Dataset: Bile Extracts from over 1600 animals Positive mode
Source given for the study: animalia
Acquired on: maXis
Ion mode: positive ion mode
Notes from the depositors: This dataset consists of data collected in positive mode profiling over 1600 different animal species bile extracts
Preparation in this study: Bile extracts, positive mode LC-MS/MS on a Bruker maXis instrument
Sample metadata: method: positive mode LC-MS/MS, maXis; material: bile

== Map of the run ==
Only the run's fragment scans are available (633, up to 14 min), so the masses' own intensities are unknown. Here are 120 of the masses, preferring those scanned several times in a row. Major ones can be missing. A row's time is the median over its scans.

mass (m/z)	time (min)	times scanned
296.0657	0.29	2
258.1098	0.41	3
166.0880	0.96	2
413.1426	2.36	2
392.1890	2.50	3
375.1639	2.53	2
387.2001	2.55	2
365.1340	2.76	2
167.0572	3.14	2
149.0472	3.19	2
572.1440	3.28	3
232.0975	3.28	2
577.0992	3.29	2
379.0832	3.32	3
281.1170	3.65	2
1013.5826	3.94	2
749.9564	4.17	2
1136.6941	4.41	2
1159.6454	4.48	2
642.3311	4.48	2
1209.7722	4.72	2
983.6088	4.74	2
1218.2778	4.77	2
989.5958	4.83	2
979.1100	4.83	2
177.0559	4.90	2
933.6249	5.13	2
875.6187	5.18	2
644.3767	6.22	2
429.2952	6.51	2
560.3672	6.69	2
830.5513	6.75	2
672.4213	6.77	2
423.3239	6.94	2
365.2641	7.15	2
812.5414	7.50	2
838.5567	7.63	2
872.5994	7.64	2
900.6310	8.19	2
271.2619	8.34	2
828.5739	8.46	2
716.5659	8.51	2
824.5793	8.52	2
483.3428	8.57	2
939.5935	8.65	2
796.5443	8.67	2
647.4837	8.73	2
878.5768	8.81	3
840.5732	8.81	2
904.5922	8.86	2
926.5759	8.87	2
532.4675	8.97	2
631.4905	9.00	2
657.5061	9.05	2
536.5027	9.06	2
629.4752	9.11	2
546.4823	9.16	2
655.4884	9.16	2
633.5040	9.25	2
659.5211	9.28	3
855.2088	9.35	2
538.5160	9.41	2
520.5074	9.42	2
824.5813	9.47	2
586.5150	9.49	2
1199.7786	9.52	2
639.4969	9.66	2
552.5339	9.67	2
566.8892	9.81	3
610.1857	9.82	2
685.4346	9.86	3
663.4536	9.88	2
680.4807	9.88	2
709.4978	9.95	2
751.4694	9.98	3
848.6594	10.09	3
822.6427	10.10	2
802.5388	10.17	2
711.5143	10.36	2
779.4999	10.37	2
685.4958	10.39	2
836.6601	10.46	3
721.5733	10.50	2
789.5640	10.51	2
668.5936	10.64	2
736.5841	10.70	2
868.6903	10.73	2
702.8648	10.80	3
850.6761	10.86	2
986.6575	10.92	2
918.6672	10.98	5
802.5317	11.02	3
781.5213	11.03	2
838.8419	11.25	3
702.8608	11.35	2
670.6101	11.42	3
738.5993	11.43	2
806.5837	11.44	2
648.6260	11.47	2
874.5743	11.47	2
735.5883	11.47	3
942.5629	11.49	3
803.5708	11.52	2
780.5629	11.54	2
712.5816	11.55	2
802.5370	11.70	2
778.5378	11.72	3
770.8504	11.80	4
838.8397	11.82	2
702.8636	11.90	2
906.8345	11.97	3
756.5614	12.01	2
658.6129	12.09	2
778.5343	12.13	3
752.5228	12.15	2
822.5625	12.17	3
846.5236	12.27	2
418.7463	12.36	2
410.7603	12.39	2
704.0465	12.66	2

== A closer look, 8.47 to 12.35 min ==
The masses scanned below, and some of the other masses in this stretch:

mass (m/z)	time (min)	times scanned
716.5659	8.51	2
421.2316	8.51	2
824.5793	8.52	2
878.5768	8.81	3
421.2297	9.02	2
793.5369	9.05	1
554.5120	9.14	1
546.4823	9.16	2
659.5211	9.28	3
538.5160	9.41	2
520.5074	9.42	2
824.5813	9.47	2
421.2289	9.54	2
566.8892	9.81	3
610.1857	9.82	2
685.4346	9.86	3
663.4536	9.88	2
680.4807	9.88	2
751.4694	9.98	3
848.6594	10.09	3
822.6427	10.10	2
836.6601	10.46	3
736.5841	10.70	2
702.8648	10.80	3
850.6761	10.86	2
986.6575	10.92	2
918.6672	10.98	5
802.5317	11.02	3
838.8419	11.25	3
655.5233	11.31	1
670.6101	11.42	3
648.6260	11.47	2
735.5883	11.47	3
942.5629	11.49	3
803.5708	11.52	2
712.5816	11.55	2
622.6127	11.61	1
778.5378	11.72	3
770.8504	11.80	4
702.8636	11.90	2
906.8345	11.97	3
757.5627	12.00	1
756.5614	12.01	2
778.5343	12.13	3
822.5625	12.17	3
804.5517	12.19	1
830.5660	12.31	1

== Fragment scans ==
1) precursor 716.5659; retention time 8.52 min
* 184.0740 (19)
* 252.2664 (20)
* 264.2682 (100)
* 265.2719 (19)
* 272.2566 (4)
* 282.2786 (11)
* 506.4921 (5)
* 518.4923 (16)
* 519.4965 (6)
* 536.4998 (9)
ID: Likely formula C40H77NO9 ([M+H]+, ion C40H78NO9+). Estimated probability 0.99. Class: Sphingolipids.

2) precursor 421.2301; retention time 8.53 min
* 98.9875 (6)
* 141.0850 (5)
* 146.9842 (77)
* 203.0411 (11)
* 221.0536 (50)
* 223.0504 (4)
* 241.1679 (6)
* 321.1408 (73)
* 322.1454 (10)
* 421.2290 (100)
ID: Likely formula C18H39O7P ([M+Na]+, ion C18H39NaO7P+). Estimated probability 0.98. Class: Organic phosphoric acids and derivatives.
Candidates for C18H39O7P [M+Na]+, with the chance of each: Tri(butoxyethyl)phosphate, CCCCOCCOP(=O)(OCCOCCCC)OCCOCCCC 17%; something else 83%

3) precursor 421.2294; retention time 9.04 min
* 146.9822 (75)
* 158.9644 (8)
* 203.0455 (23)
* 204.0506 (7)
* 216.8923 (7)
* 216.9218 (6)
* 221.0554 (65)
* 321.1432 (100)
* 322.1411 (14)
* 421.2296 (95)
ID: Likely formula C18H39O7P ([M+Na]+, ion C18H39NaO7P+). Estimated probability 0.97. Class: Organic phosphoric acids and derivatives.
Candidates for C18H39O7P [M+Na]+, with the chance of each: Tri(butoxyethyl)phosphate, CCCCOCCOP(=O)(OCCOCCCC)OCCOCCCC 17%; something else 83%

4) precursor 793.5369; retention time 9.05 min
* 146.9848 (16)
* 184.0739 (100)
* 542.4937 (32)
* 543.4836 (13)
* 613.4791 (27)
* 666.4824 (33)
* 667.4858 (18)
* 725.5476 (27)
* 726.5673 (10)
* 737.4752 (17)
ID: Precursor loses C4H8 to 737.4752, C6H12O6 to 613.4791.

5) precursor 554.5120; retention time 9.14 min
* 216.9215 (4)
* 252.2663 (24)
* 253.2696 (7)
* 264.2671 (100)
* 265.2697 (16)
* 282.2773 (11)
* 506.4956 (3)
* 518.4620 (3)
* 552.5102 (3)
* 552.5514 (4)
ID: Likely formula C34H67NO4 ([M+H]+, ion C34H68NO4+). Estimated probability 0.98.

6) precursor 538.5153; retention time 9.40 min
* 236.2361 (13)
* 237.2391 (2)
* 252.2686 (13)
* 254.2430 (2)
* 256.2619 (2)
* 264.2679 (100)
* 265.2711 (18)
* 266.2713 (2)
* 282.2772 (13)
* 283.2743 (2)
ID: Cer 18:1;O2/16:0, C34H67NO3, [M+H]+; ceramide by its class-specific fragments.

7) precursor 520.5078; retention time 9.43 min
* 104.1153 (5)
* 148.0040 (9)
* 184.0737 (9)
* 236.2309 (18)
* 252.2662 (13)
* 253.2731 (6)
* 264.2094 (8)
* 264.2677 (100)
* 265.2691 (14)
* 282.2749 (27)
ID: Comes out with scan 6, and together they fit one molecule, C34H67NO3, as [M+H]+ there and [M+H-H2O]+ here. [M+H-H2O]+ of Cer 18:1;O2/16:0, C34H67NO3 (rule-based lipid annotation).

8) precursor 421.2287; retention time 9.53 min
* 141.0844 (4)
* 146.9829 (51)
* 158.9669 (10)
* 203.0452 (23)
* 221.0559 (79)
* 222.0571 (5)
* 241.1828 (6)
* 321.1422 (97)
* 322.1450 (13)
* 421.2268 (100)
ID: Neutral formula C18H39O7P ([M+Na]+); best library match Tri(butoxyethyl)phosphate, SMILES CCCCOCCOP(=O)(OCCOCCCC)OCCOCCCC.

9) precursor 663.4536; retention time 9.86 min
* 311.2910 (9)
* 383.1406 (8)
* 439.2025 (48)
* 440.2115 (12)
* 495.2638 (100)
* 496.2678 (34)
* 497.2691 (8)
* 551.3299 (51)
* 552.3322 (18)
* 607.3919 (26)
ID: Neutral formula C42H63O4P ([M+H]+); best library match Tris(2,4-di-tert-butylphenyl)phosphate, SMILES CC(C)(C)c1ccc(OP(=O)(Oc2ccc(C(C)(C)C)cc2C(C)(C)C)Oc2ccc(C(C)(C)C)cc2C(C)(C)C)c(C(C)(C)C)c1. Class: Organic acids and derivatives > Organic phosphoric acids and derivatives.

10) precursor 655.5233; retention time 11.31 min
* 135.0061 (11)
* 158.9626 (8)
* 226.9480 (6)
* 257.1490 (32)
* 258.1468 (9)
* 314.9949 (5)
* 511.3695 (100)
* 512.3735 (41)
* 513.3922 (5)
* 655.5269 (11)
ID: Formula candidates: C37H71N2O7+, score 0.10.

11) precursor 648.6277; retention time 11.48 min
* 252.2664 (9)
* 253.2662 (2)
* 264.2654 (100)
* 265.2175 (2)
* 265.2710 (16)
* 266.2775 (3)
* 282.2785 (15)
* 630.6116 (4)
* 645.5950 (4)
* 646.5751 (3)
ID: [M+H]+ of Cer 18:1;O2/24:1, C42H81NO3 (rule-based lipid annotation).

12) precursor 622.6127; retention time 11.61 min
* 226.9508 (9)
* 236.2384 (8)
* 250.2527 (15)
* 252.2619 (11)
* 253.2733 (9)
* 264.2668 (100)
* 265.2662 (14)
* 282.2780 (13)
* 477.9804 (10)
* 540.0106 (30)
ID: Lipid: Cer 18:1;O2/22:0 (C40H79NO3, [M+H]+).

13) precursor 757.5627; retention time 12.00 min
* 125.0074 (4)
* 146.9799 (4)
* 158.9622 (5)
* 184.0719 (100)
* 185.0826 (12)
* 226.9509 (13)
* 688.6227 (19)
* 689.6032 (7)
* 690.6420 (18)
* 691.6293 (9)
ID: Ion formula probably C42H79NO8P+. The selected precursor is its M+1 isotope peak. Estimated probability 0.56.

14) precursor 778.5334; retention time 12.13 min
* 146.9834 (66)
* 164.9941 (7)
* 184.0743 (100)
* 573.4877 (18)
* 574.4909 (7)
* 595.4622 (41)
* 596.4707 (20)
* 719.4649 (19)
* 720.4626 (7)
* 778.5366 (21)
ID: Lipid PC 36:6 (C44H76NO8P, [M+H]+); chains and positions are not fixed. Estimated probability 0.95.

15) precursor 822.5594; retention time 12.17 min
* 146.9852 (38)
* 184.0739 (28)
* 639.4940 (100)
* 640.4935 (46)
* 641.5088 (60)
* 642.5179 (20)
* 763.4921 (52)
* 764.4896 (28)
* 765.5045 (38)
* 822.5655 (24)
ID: Ion formula probably C46H81NO9P+. This ion alone may not settle the call. Estimated probability 0.52.

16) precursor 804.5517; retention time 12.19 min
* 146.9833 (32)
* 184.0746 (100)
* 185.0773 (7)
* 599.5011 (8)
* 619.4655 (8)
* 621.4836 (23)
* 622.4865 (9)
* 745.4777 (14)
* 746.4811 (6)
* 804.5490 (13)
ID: Lipid PC 38:7 (C46H78NO8P, [M+H]+); chains and positions are not fixed. Estimated probability 0.92.

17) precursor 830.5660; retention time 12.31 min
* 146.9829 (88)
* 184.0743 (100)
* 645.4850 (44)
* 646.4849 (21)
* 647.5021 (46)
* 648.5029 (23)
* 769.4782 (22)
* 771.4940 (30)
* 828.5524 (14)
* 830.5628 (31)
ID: Ion formula C46H82NNaO8P+; adduct and structure open. Estimated probability 0.94. Class: Glycerophospholipids.

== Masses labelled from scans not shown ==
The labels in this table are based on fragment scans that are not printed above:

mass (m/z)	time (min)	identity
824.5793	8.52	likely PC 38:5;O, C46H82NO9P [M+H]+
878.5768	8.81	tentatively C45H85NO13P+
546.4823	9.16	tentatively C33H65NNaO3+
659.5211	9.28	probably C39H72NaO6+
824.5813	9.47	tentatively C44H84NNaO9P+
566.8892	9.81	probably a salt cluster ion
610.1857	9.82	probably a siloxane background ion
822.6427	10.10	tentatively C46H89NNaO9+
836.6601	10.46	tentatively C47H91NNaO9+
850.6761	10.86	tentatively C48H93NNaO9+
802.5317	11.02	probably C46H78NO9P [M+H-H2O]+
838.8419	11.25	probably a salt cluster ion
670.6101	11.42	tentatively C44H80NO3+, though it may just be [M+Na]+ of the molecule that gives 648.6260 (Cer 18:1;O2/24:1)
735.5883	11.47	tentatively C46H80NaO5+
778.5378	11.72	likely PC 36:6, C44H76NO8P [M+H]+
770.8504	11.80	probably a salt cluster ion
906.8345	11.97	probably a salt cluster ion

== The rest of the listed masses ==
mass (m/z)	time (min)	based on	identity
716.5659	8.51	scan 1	probably C40H77NO9 [M+H]+
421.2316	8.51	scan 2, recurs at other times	probably C18H39O7P [M+Na]+ (perhaps background, or a peak's tail)
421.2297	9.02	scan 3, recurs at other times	probably C18H39O7P [M+Na]+ (perhaps background, or a peak's tail)
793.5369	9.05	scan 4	no label
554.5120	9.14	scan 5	probably C34H67NO4 [M+H]+
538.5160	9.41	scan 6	Cer 18:1;O2/16:0, C34H67NO3 [M+H]+
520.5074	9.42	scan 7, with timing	probably [M+H-H2O]+ of the molecule that gives 538.5160 (Cer 18:1;O2/16:0)
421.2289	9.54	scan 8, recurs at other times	putatively Tri(butoxyethyl)phosphate, C18H39O7P [M+Na]+, usually a lab contaminant (perhaps background, or a peak's tail)
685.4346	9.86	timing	probably [M+Na]+ of the molecule that gives 663.4536 (putatively Tris(2,4-di-tert-butylphenyl)phosphate), usually a lab contaminant
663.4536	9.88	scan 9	putatively Tris(2,4-di-tert-butylphenyl)phosphate, C42H63O4P [M+H]+, usually a lab contaminant
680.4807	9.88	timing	probably [M+NH4]+ of the molecule that gives 663.4536 (putatively Tris(2,4-di-tert-butylphenyl)phosphate), usually a lab contaminant
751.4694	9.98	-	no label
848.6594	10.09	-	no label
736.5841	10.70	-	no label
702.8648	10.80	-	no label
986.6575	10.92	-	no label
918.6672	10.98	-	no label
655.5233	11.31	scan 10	no label
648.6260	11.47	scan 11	Cer 18:1;O2/24:1, C42H81NO3 [M+H]+
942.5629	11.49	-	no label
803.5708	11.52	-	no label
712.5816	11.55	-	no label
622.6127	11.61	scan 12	Cer 18:1;O2/22:0, C40H79NO3 [M+H]+
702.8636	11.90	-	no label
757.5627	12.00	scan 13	perhaps an isotope peak of C42H79NO8P+
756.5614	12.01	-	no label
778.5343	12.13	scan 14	PC 36:6, C44H76NO8P [M+H]+
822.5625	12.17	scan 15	tentatively C46H81NO9P+
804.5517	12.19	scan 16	PC 38:7, C46H78NO8P [M+H]+
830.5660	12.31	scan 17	C46H82NNaO8P+

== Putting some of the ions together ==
- At 9.41 min, 2 masses probably come from one molecule, Cer 18:1;O2/16:0 (C34H67NO3): 538.5160 [M+H]+ and 520.5074 [M+H-H2O]+.
- At 9.88 min, 3 masses probably come from one molecule, putatively Tris(2,4-di-tert-butylphenyl)phosphate (C42H63O4P), usually a lab contaminant: 663.4536 [M+H]+, 685.4346 [M+Na]+ and 680.4807 [M+NH4]+.